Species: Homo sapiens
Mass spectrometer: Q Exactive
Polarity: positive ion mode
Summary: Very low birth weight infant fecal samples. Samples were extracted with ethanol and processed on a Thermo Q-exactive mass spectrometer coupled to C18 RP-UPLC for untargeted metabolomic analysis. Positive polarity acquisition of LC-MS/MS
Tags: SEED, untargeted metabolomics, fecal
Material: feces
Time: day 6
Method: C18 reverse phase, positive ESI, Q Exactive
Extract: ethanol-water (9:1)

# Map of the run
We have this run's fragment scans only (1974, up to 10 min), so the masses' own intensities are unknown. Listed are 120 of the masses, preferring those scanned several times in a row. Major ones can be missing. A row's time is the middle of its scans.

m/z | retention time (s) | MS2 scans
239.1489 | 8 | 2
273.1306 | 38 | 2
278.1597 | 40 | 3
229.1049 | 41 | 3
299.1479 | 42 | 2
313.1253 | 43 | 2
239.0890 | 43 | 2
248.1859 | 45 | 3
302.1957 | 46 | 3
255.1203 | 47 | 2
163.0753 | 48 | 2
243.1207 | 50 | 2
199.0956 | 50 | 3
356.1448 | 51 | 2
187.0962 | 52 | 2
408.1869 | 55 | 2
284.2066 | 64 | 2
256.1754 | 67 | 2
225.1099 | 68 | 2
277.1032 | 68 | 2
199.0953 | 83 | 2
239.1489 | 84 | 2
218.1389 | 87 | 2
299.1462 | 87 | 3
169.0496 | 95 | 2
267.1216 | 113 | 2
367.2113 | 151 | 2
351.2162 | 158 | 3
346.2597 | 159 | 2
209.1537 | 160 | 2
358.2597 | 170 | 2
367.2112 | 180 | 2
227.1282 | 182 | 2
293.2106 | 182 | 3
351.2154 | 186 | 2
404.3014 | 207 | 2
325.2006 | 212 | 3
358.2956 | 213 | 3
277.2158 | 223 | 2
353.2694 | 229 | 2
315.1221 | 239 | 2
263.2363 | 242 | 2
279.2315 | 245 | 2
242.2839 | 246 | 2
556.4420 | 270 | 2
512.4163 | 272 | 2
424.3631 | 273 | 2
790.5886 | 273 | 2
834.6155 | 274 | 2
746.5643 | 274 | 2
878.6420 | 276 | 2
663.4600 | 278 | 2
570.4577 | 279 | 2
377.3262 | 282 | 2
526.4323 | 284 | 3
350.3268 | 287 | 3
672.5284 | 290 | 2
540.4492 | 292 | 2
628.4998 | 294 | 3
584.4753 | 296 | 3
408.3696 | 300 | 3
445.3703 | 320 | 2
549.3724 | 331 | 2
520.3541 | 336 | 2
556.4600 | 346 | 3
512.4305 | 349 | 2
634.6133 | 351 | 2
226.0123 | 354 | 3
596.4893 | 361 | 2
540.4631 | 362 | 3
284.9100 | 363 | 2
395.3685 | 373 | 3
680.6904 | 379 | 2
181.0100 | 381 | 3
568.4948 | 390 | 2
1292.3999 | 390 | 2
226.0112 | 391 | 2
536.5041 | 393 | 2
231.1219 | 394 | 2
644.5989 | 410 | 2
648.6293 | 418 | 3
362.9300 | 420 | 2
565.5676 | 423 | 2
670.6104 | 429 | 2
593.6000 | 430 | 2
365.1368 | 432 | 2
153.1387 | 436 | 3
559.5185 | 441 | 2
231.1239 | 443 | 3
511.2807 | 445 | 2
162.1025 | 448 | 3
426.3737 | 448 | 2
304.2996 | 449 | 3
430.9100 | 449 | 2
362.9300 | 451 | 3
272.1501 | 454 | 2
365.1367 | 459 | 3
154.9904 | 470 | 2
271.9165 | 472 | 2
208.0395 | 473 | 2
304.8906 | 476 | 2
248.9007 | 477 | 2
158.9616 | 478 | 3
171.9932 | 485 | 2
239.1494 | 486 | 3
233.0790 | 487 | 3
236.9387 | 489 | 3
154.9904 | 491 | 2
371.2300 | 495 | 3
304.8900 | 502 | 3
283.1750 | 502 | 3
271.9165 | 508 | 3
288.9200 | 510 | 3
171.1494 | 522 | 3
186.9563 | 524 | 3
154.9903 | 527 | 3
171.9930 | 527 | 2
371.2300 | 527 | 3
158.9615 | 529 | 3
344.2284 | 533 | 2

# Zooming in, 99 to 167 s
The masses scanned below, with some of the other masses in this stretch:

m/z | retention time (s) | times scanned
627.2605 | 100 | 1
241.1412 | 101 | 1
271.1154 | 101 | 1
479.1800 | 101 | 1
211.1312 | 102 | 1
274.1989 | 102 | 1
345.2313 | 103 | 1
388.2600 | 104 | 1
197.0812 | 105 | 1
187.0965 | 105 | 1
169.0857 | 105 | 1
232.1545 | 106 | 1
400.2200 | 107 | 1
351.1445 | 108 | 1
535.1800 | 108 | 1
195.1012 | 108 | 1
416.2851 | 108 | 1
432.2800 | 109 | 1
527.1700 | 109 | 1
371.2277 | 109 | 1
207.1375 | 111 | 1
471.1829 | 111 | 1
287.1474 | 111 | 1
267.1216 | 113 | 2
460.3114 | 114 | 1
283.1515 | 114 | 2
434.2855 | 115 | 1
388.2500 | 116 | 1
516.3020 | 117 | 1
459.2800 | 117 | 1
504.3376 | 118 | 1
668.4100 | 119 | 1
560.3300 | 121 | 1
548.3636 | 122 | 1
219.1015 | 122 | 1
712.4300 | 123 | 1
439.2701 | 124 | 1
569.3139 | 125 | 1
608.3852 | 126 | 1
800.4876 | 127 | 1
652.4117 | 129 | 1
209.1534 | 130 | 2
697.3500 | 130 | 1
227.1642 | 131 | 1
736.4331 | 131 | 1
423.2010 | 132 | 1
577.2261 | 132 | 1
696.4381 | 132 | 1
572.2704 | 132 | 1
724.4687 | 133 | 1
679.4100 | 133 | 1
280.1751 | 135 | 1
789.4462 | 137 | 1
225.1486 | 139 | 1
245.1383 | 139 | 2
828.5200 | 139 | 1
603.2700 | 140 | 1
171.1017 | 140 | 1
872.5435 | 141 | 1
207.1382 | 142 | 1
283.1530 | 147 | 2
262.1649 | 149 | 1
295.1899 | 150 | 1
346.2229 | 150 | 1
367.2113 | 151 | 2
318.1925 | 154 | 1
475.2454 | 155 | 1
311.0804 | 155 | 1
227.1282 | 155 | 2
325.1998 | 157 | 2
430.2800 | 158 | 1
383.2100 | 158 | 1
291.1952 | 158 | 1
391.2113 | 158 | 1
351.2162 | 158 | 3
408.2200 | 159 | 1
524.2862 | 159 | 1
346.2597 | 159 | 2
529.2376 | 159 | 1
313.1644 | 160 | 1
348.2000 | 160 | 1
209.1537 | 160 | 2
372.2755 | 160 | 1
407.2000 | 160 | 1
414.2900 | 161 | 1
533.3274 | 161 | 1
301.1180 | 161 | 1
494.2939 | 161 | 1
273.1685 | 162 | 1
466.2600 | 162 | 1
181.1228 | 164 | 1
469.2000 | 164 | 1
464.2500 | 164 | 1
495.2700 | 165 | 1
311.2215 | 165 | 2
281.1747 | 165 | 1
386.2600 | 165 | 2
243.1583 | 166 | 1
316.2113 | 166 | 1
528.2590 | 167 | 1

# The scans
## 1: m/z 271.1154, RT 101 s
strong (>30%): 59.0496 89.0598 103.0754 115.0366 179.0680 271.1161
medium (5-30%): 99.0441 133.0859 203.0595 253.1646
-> C11H20NaO6+; most likely C11H20O6 as [M+Na]+. No structure assigned.
Annotated peaks:
  59.0496 C3H7O+
  89.0598 C4H9O2+
  99.0441 C5H7O2+
  103.0754 C5H11O2+
  115.0366 C3H8NaO3+
  133.0859 C6H13O3+
  179.0680 C8H12NaO3+ (loss of C3H8O3)
  271.1161 C11H20NaO6+ precursor

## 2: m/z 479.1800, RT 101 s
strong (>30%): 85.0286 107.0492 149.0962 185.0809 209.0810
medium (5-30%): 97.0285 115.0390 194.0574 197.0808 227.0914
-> Likely Kelampayoside A, COc1cc(OC2OC(COC3OCC(O)(CO)C3O)C(O)C(O)C2O)cc(OC)c1OC or a close isomer (C20H30O13, [M+H]+).
Annotated peaks:
  85.0286 C4H5O2+
  97.0285 C5H5O2+
  107.0492 C7H7O+
  115.0390 C5H7O3+
  149.0962 C10H13O+
  185.0809 C9H13O4+
  194.0574 C10H10O4+•
  197.0808 C10H13O4+
  209.0810 C11H13O4+
  227.0914 C11H15O5+

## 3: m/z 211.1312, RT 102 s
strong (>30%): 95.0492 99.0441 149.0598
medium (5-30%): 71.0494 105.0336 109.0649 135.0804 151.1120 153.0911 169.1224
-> C12H19O3+; most likely C12H18O3 as [M+H]+. No structure assigned.
Annotated peaks:
  71.0494 C4H7O+
  95.0492 C6H7O+
  99.0441 C5H7O2+
  105.0336 C7H5O+
  109.0649 C7H9O+
  135.0804 C9H11O+ (loss of C3H8O2)
  149.0598 C9H9O2+
  151.1120 C10H15O+ (loss of C2H4O2)
  153.0911 C9H13O2+ (loss of C3H6O)
  169.1224 C10H17O2+ (loss of C2H2O)

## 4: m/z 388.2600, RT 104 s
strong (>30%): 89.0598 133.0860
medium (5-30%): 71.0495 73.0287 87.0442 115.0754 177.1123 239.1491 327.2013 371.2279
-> Fragments with one fitting formula: 89.0598 C4H9O2+, 87.0442 C4H7O2+, 73.0287 C3H5O2+, 71.0495 C4H7O+. No formula scored well. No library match.

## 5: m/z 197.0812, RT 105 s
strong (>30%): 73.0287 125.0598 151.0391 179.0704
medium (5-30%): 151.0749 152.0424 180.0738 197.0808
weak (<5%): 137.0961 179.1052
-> The ion is C10H13O4+.
Annotated peaks:
  73.0287 C3H5O2+
  125.0598 C7H9O2+ (loss of C3H4O2)
  151.0391 C8H7O3+ (loss of C2H6O)
  151.0749 C9H11O2+ (loss of CH2O2)
  179.0704 C10H11O3+ (loss of H2O)
  197.0808 C10H13O4+ precursor

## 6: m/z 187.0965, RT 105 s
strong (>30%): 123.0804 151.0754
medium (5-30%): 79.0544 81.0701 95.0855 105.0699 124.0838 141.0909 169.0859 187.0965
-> The ion is C9H15O4+.
Annotated peaks:
  79.0544 C6H7+
  81.0701 C6H9+
  95.0855 C7H11+ (loss of C2H4O4)
  105.0699 C8H9+
  123.0804 C8H11O+ (loss of CH2O2 + H2O)
  141.0909 C8H13O2+ (loss of CH2O2)
  151.0754 C9H11O2+ (loss of 2 H2O)
  169.0859 C9H13O3+ (loss of H2O)
  187.0965 C9H15O4+ precursor

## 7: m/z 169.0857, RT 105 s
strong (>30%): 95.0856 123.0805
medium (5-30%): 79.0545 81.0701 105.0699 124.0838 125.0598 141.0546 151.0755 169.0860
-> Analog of Terrein (CCCC1CC(=O)C(=O)C1=O); mass difference +14.0157, +CH2. (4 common, 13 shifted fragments) Formula C9H12O3, [M+H]+. Most simply one more CH2 (methylated form or homolog), position undetermined. The scaffold is a hypothesis.
Annotated peaks:
  79.0545 C6H7+ (loss of C3H6O3)
  81.0701 C6H9+ (loss of C3H4O3)
  95.0856 C7H11+ (loss of C2H2O3)
  105.0699 C8H9+ (loss of CH2O2 + H2O)
  123.0805 C8H11O+ (loss of CH2O2)
  125.0598 C7H9O2+ (loss of C2H4O)
  151.0755 C9H11O2+ (loss of H2O)
  169.0860 C9H13O3+ precursor

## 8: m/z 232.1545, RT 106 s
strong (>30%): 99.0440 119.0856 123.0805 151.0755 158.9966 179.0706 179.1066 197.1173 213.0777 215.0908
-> C11H22NO4+; most likely C11H18O4 as [M+NH4]+. No structure assigned.
Annotated peaks:
  99.0440 C5H7O2+
  119.0856 C9H11+
  123.0805 C8H11O+
  151.0755 C9H11O2+
  179.1066 C11H15O2+ (loss of 2 H2O + NH3)
  197.1173 C11H17O3+ (loss of H2O + NH3)

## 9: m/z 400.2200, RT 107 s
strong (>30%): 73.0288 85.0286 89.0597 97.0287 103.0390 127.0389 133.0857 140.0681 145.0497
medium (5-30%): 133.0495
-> C16H34NO10+; most likely C16H30O10 as [M+NH4]+. No structure assigned. This scan alone may not settle the call.
Structure candidates for C16H30O10 [M+NH4]+, most likely first:
  COC(=O)CCOCCOCCOCCOCCOCCOCC(=O)O, p=0.10
  CCOC(=O)COCCOCCOCCOCCOCCOCC(=O)O (in silico), p=0.08
  other, p=0.82
Annotated peaks:
  73.0288 C3H5O2+
  85.0286 C4H5O2+
  89.0597 C4H9O2+
  97.0287 C5H5O2+
  103.0390 C4H7O3+
  127.0389 C6H7O3+
  133.0495 C5H9O4+
  133.0857 C6H13O3+
  145.0497 C6H9O4+

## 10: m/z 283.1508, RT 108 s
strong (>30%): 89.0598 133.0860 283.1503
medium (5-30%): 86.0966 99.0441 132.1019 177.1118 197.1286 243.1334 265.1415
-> Tentative composition C13H24NaO5+. This scan alone may not settle the call.
Annotated peaks:
  89.0598 C4H9O2+
  99.0441 C5H7O2+
  133.0860 C6H13O3+
  177.1118 C8H17O4+
  265.1415 C13H22NaO4+ (loss of H2O)
  283.1503 C13H24NaO5+ precursor

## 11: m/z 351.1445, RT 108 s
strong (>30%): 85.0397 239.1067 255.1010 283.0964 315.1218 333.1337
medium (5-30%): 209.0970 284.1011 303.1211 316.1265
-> Precursor loses H2O to 333.1337. Fragments with one fitting formula: 85.0397 C3H5N2O+. No formula scored well. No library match.

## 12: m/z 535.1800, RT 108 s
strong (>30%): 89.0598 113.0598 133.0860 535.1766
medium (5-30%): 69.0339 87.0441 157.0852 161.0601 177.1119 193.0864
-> C24H32NaO12+; most likely C24H32O12 as [M+Na]+. No structure assigned. This scan alone may not settle the call.
Structure candidates for C24H32O12 [M+Na]+, most likely first:
  COc1cc(C(OC2OC(CO)C(O)C(O)C2O)C(CO)c2cc(OC)c(O)c(OC)c2)ccc1O (in silico), p=0.11
  other, p=0.89
Annotated peaks:
  69.0339 C4H5O+
  87.0441 C4H7O2+
  89.0598 C4H9O2+
  113.0598 C6H9O2+
  133.0860 C6H13O3+
  157.0852 C8H13O3+
  161.0601 C10H9O2+
  177.1119 C8H17O4+
  193.0864 C11H13O3+
  535.1766 C24H32NaO12+ precursor

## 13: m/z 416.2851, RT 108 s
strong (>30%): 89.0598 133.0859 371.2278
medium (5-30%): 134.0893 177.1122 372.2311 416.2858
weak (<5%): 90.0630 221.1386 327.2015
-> C18H42NO9+; most likely C18H38O9 as [M+NH4]+. No structure assigned.
Structure candidates for C18H38O9 [M+NH4]+, most likely first:
  3,6,9,12,15,18,21,24-octaoxahexacosan-1-ol, CCOCCOCCOCCOCCOCCOCCOCCOCCO, p=0.41
  other, p=0.59
Annotated peaks:
  89.0598 C4H9O2+
  133.0859 C6H13O3+
  177.1122 C8H17O4+
  221.1386 C10H21O5+
  371.2278 C16H35O9+ (loss of C2H7N)
  416.2858 C18H42NO9+ precursor

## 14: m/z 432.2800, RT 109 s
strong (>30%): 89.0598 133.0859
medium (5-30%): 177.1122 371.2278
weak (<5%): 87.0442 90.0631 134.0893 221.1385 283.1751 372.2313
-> [M+NH4]+ of C18H38O10, probably Nonaethylene glycol, OCCOCCOCCOCCOCCOCCOCCOCCOCCO. Likely class: Organooxygen compounds.
Structure candidates for C18H38O10 [M+NH4]+, most likely first:
  Nonaethylene glycol, OCCOCCOCCOCCOCCOCCOCCOCCOCCO, p=0.86
  other, p=0.14
Annotated peaks:
  87.0442 C4H7O2+
  89.0598 C4H9O2+ (*CCOCCO)
  133.0859 C6H13O3+ (*CCOCCOCCO)
  177.1122 C8H17O4+ (*CCOCCOCCOCCO)
  371.2278 C16H35O9+ (*OCCOCCOCCOCCOCCOCCOCCOCCO)

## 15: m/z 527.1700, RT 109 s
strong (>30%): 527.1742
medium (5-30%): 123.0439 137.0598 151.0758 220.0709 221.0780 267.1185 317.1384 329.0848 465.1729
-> Tentative composition C22H32NaO13+. This scan alone may not settle the call.
Annotated peaks:
  123.0439 C7H7O2+
  137.0598 C8H9O2+
  151.0758 C9H11O2+
  220.0709 C10H13NaO4+•
  221.0780 C10H14NaO4+
  267.1185 C21H15+
  317.1384 C18H21O5+
  465.1729 C21H30NaO10+ (loss of CH2O3)
  527.1742 C22H32NaO13+ precursor

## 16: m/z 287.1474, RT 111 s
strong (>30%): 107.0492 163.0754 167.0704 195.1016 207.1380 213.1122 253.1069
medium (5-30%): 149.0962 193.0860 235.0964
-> C14H23O6+; most likely C14H22O6 as [M+H]+. No structure assigned.
Structure candidates for C14H22O6 [M+H]+, most likely first:
  COc1cc(CCCO)cc(OC)c1OC(CO)CO, p=0.13
  other, p=0.87
Annotated peaks:
  107.0492 C7H7O+
  149.0962 C10H13O+
  167.0704 C9H11O3+
  193.0860 C11H13O3+
  195.1016 C11H15O3+ (loss of C3H8O3)
  207.1380 C13H19O2+ (loss of CH4O4)
  213.1122 C11H17O4+ (loss of C3H6O2)
  235.0964 C13H15O4+
  253.1069 C13H17O5+

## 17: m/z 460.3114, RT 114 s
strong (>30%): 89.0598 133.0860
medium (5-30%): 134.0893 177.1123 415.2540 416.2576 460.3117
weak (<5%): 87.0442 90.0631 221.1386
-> Tentatively PEG-10EO, CCOCCOCCOCCOCCOCCOCCOCCOCCOCCO (C20H42O10, [M+NH4]+). Likely class: Organooxygen compounds.
Structure candidates for C20H42O10 [M+NH4]+, most likely first:
  PEG-10EO, CCOCCOCCOCCOCCOCCOCCOCCOCCOCCO, p=0.55
  other, p=0.45
Annotated peaks:
  87.0442 C4H7O2+
  89.0598 C4H9O2+
  133.0860 C6H13O3+
  177.1123 C8H17O4+
  221.1386 C10H21O5+
  415.2540 C18H39O10+ (loss of C2H7N)
  460.3117 C20H46NO10+ precursor

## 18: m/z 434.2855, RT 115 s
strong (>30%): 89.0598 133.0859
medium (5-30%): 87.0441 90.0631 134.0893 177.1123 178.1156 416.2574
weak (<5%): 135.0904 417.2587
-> Fragments with one fitting formula: 89.0598 C4H9O2+, 87.0441 C4H7O2+. No formula scored well. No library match.

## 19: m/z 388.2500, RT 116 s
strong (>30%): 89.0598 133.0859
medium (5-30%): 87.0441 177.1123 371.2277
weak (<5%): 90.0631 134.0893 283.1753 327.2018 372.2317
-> Fragments with one fitting formula: 89.0598 C4H9O2+, 87.0441 C4H7O2+. Candidate ion formulas, none certain: C20H38NO4S+ 0.16. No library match.

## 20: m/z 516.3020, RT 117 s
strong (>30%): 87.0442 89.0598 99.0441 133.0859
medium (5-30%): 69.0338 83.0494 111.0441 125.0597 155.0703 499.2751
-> Tentative composition C22H46NO12+.
Structure candidates for C22H42O12 [M+NH4]+, most likely first:
  OCCOCCOCCOCCOC1COC2C(OCCOCCOCCOCCO)COC12, p=0.28
  O=C(CCCCC(=O)OCCOCCOCCOCCO)OCCOCCOCCOCCO, p=0.06
  OCCOCCOCCOCCOCCOC1COC2C(OCCOCCOCCO)COC12 (in silico), p=0.03
  other, p=0.63
Annotated peaks:
  69.0338 C4H5O+
  83.0494 C5H7O+
  87.0442 C4H7O2+
  89.0598 C4H9O2+
  99.0441 C5H7O2+
  111.0441 C6H7O2+
  125.0597 C7H9O2+
  133.0859 C6H13O3+
  155.0703 C8H11O3+
  499.2751 C22H43O12+ (loss of NH3)

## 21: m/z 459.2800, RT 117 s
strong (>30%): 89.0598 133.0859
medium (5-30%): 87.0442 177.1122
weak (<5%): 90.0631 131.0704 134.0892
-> Level 3: C20H42O11 | [M+H]+ | decaethylene glycol or isomer | OCCOCCOCCOCCOCCOCCOCCOCCOCCOCCO.
Annotated peaks:
  87.0442 C4H7O2+
  89.0598 C4H9O2+
  131.0704 C6H11O3+
  133.0859 C6H13O3+
  177.1122 C8H17O4+

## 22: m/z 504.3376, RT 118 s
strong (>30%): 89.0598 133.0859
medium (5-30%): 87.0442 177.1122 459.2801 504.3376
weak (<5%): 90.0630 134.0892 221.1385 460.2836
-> Tentatively CCOCCOCCOCCOCCOCCOCCOCCOCCOCCOCCO (C22H46O11, [M+NH4]+). Likely class: Organooxygen compounds.
Structure candidates for C22H46O11 [M+NH4]+, most likely first:
  CCOCCOCCOCCOCCOCCOCCOCCOCCOCCOCCO, p=0.64
  OCCOCCOCCOCCOCCCCOCCOCCOCCOCCOCCO, p=0.03
  other, p=0.33
Annotated peaks:
  87.0442 C4H7O2+
  89.0598 C4H9O2+
  133.0859 C6H13O3+
  177.1122 C8H17O4+
  221.1385 C10H21O5+
  459.2801 C20H43O11+ (loss of C2H7N)
  504.3376 C22H50NO11+ precursor

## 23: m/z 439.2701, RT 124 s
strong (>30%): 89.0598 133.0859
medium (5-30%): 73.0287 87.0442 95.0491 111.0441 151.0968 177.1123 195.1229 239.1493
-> Fragments with one fitting formula: 89.0598 C4H9O2+, 87.0442 C4H7O2+, 73.0287 C3H5O2+. Candidate ion formulas, none certain: C24H39O7+ 0.31. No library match.

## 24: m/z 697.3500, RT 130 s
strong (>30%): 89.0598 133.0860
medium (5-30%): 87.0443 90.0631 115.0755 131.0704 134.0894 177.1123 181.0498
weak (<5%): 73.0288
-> Fragments with one fitting formula: 89.0598 C4H9O2+, 87.0443 C4H7O2+. No formula scored well. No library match.

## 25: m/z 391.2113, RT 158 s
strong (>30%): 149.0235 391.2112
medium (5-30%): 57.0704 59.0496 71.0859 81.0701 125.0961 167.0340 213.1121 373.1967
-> C22H31O6+; most likely C22H30O6 as [M+H]+. No structure assigned.
Annotated peaks:
  57.0704 C4H9+
  59.0496 C3H7O+
  71.0859 C5H11+
  81.0701 C6H9+
  125.0961 C8H13O+
  149.0235 C8H5O3+
  167.0340 C8H7O4+
  213.1121 C11H17O4+
  391.2112 C22H31O6+ precursor

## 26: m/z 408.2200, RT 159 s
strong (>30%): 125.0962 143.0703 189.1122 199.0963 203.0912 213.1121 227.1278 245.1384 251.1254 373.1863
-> C18H34NO9+; most likely C18H30O9 as [M+NH4]+. No structure assigned.
Annotated peaks:
  125.0962 C8H13O+
  143.0703 C7H11O3+
  189.1122 C9H17O4+
  199.0963 C10H15O4+
  203.0912 C9H15O5+
  213.1121 C11H17O4+
  227.1278 C12H19O4+
  245.1384 C12H21O5+
  373.1863 C18H29O8+ (loss of H2O + NH3)

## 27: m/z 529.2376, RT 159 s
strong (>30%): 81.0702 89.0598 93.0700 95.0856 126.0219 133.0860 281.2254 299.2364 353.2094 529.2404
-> C27H38NaO9+; most likely C27H38O9 as [M+Na]+. No structure assigned. Another ion of the same compound would help confirm this.
Annotated peaks:
  81.0702 C6H9+
  89.0598 C4H9O2+
  93.0700 C7H9+
  95.0856 C7H11+
  133.0860 C6H13O3+
  353.2094 C21H30NaO3+
  529.2404 C27H38NaO9+ precursor

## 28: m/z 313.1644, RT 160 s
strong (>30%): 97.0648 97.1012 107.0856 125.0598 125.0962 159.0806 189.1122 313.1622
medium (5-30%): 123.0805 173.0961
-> Candidate ion formulas, none certain: C16H25O6+ 0.89. Top candidate: [M+H]+ of C16H24O6. Under C16H25O6+: peaks explained: 189.1122 C9H17O4+, 159.0806 C11H11O+, 125.0962 C8H13O+, 125.0598 C7H9O2+, 123.0805 C8H11O+, 107.0856 C8H11+, 97.1012 C7H13+, 97.0648 C6H9O+. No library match.

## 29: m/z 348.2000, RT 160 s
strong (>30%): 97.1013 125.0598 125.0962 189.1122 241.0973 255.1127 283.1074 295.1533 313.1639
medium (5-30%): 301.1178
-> C16H30NO7+; most likely C16H26O7 as [M+NH4]+. No structure assigned.
Structure candidates for C16H26O7 [M+NH4]+, most likely first:
  O=C(O)CCCCCCCC(=O)OC(=O)CCCCCC(=O)O (in silico), p=0.11
  other, p=0.89
Annotated peaks:
  97.1013 C7H13+
  125.0598 C7H9O2+
  125.0962 C8H13O+
  189.1122 C9H17O4+
  295.1533 C16H23O5+ (loss of 2 H2O + NH3)
  313.1639 C16H25O6+ (loss of H2O + NH3)

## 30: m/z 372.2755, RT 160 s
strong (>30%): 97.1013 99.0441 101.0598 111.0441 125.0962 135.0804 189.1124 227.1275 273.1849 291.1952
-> C20H38NO5+; most likely C20H34O5 as [M+NH4]+. No structure assigned. This scan alone may not settle the call.
Annotated peaks:
  97.1013 C7H13+
  99.0441 C5H7O2+
  101.0598 C5H9O2+
  111.0441 C6H7O2+
  125.0962 C8H13O+
  135.0804 C9H11O+
  189.1124 C9H17O4+
  227.1275 C12H19O4+
  273.1849 C18H25O2+
  291.1952 C18H27O3+

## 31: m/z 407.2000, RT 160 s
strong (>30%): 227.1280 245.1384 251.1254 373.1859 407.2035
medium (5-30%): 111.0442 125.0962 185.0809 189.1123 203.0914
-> No formula scored well. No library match.

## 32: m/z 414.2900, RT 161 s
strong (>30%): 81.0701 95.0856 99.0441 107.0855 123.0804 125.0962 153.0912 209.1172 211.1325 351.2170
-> Fragments with one fitting formula: 107.0855 C8H11+, 95.0856 C7H11+, 81.0701 C6H9+. No formula scored well. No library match.

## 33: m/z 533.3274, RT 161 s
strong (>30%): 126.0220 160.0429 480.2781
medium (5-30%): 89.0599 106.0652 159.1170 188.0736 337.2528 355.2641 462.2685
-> C26H49N2O7S+; most likely C26H45NO7S as [M+NH4]+. No structure assigned. Likely class: Steroids and steroid derivatives.
Annotated peaks:
  106.0652 C7H8N+
  126.0220 C2H8NO3S+
  159.1170 C12H15+
  160.0429 C6H10NO2S+
  188.0736 C8H14NO2S+
  355.2641 C24H35O2+
  462.2685 C26H40NO4S+
  480.2781 C26H42NO5S+ (loss of 2 H2O + NH3)

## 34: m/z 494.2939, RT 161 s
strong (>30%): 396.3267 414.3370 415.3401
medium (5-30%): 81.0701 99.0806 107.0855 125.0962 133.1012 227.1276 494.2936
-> Tentative composition C27H44NO5S+.
Annotated peaks:
  81.0701 C6H9+
  99.0806 C6H11O+
  107.0855 C8H11+
  125.0962 C8H13O+
  133.1012 C10H13+
  227.1276 C12H19O4+
  396.3267 C27H42NO+ (loss of H2O4S)
  414.3370 C27H44NO2+ (loss of SO3)
  494.2936 C27H44NO5S+ precursor

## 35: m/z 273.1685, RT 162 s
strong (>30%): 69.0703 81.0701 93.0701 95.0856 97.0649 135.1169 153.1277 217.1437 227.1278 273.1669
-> Precursor loses C2H6O to 227.1278. Candidate ion formulas, none certain: C14H25O5+ 0.85. Top candidate: [M+H]+ of C14H24O5. Under C14H25O5+: fragments: 227.1278 C12H19O4+, 217.1437 C11H21O4+, 153.1277 C10H17O+, 135.1169 C10H15+, 97.0649 C6H9O+, 95.0856 C7H11+, 93.0701 C7H9+, 81.0701 C6H9+, 69.0703 C5H9+. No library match. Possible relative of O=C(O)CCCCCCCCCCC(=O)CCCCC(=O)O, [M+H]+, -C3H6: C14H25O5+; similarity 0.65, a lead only.

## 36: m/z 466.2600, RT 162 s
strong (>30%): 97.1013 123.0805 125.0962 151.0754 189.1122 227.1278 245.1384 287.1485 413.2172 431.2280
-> Fragments with one fitting formula: 97.1013 C7H13+. No formula scored well. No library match.

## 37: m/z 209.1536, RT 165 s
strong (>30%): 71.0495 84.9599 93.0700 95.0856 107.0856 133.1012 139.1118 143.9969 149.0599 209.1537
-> C13H21O2+; most likely C13H20O2 as [M+H]+. No structure assigned.
Annotated peaks:
  71.0495 C4H7O+
  93.0700 C7H9+
  95.0856 C7H11+
  107.0856 C8H11+
  133.1012 C10H13+ (loss of C3H8O2)
  139.1118 C9H15O+ (loss of C4H6O)
  209.1537 C13H21O2+ precursor

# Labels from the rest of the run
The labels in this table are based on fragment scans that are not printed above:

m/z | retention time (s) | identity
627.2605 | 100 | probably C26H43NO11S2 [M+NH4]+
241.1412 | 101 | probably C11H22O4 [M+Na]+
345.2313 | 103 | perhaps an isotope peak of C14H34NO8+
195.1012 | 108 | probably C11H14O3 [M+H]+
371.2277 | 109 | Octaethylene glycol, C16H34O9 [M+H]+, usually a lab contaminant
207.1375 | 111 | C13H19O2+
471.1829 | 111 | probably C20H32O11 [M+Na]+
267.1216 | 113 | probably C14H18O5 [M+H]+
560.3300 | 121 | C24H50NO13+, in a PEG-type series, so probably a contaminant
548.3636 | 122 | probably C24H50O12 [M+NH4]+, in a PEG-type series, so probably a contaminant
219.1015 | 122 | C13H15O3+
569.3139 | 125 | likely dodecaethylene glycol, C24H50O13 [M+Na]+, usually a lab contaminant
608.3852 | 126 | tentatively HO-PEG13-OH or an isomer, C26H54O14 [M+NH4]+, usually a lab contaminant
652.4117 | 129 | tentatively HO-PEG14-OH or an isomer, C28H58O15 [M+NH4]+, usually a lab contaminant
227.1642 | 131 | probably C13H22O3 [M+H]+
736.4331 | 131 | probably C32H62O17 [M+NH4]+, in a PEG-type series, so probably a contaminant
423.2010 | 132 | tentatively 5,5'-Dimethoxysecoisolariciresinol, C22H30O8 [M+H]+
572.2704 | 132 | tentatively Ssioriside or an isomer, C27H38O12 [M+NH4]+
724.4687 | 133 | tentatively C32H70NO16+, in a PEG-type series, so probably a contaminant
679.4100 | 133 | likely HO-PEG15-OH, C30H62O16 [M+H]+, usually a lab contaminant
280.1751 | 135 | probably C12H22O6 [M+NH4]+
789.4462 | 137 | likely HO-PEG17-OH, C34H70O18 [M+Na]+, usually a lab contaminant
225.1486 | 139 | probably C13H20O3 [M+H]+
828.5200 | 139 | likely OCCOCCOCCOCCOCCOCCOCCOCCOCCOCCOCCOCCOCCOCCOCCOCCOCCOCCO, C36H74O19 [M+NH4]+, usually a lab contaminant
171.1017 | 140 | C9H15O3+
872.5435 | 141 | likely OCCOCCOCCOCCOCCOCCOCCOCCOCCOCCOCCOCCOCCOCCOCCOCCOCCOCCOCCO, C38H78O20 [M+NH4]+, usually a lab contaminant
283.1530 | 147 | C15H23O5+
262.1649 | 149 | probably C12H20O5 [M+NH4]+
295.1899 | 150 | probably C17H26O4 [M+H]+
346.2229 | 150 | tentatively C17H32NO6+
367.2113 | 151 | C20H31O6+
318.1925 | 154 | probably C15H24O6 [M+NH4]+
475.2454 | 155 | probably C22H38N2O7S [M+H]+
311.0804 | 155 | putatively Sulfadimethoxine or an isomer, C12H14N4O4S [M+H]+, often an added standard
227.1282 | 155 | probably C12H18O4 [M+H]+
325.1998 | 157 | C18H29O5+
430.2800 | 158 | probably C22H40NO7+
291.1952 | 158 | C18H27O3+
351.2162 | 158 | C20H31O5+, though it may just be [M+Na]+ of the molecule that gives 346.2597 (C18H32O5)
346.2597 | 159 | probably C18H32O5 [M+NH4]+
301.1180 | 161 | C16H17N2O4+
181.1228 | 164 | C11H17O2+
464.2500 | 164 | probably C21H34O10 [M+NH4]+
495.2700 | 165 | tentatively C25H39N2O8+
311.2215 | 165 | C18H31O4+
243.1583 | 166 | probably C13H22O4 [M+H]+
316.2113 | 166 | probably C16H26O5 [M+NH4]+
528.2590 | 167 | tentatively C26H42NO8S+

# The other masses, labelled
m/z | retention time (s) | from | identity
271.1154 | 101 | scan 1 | probably C11H20O6 [M+Na]+
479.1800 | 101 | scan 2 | likely Kelampayoside A or an isomer, C20H30O13 [M+H]+
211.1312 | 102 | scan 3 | probably C12H18O3 [M+H]+
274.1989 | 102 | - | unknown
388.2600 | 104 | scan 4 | unknown
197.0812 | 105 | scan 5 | C10H13O4+
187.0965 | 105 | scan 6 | C9H15O4+
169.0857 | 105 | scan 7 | probably C9H12O3 [M+H]+
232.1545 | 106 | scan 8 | probably C11H18O4 [M+NH4]+
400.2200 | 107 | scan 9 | probably C16H30O10 [M+NH4]+
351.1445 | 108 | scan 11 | unknown
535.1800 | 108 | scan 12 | probably C24H32O12 [M+Na]+
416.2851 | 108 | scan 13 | probably C18H38O9 [M+NH4]+, in a PEG-type series, so probably a contaminant
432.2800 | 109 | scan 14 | likely Nonaethylene glycol, C18H38O10 [M+NH4]+, usually a lab contaminant
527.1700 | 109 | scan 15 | tentatively C22H32NaO13+
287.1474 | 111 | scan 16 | probably C14H22O6 [M+H]+
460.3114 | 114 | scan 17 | tentatively PEG-10EO, C20H42O10 [M+NH4]+, usually a lab contaminant
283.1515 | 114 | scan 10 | tentatively C13H24NaO5+
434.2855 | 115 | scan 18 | unknown
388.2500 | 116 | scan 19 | unknown
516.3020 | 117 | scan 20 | tentatively C22H46NO12+, in a PEG-type series, so probably a contaminant
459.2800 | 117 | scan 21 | tentatively decaethylene glycol or an isomer, C20H42O11 [M+H]+, usually a lab contaminant
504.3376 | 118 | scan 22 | tentatively CCOCCOCCOCCOCCOCCOCCOCCOCCOCCOCCO, C22H46O11 [M+NH4]+, usually a lab contaminant
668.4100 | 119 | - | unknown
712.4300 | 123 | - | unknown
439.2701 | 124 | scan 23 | unknown
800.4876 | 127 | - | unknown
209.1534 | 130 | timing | probably [M+H-H2O]+ of the molecule that gives 227.1642 (C13H22O3)
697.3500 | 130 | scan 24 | unknown
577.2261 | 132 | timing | probably [M+Na]+ of the molecule that gives 572.2704 (tentatively Ssioriside or an isomer)
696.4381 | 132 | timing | probably [M+NH4]+ of the molecule that gives 679.4100 (likely HO-PEG15-OH), usually a lab contaminant
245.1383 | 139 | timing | probably [M+H-H2O]+ of the molecule that gives 280.1751 (C12H22O6)
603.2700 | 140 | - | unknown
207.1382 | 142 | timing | probably [M+H-H2O]+ of the molecule that gives 225.1486 (C13H20O3)
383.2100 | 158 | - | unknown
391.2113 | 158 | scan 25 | probably C22H30O6 [M+H]+
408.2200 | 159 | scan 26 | probably C18H30O9 [M+NH4]+
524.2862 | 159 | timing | probably [M+NH4]+ of the molecule that gives 529.2376 (C27H38O9)
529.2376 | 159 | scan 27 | probably C27H38O9 [M+Na]+
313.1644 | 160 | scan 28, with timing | probably [M+H-H2O]+ of the molecule that gives 348.2000 (C16H26O7)
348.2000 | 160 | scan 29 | probably C16H26O7 [M+NH4]+
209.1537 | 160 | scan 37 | probably C13H20O2 [M+H]+
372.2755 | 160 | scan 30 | probably C20H34O5 [M+NH4]+
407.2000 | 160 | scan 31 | unknown
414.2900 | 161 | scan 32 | unknown
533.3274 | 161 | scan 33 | probably C26H45NO7S [M+NH4]+
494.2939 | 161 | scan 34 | tentatively C27H44NO5S+
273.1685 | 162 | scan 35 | unknown
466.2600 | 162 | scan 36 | unknown
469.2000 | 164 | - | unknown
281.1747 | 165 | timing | probably [M+H-H2O]+ of the molecule that gives 316.2113 (C16H26O5)
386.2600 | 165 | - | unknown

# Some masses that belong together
- At 131 s, 2 masses probably come from one molecule, C13H22O3: 227.1642 [M+H]+ and 209.1534 [M+H-H2O]+.
- At 132 s, 2 masses probably come from one molecule, tentatively Ssioriside or an isomer (C27H38O12): 572.2704 [M+NH4]+ and 577.2261 [M+Na]+.
- At 133 s, 2 masses probably come from one molecule, likely HO-PEG15-OH (C30H62O16), usually a lab contaminant: 679.4100 [M+H]+ and 696.4381 [M+NH4]+.
- At 135 s, 2 masses probably come from one molecule, C12H22O6: 280.1751 [M+NH4]+ and 245.1383 [M+H-H2O]+.
- At 139 s, 2 masses probably come from one molecule, C13H20O3: 225.1486 [M+H]+ and 207.1382 [M+H-H2O]+.
- At 159 s, 2 masses probably come from one molecule, C27H38O9: 529.2376 [M+Na]+ and 524.2862 [M+NH4]+.
- At 160 s, 2 masses probably come from one molecule, C16H26O7: 348.2000 [M+NH4]+ and 313.1644 [M+H-H2O]+.
- At 166 s, 2 masses probably come from one molecule, C16H26O5: 316.2113 [M+NH4]+ and 281.1747 [M+H-H2O]+.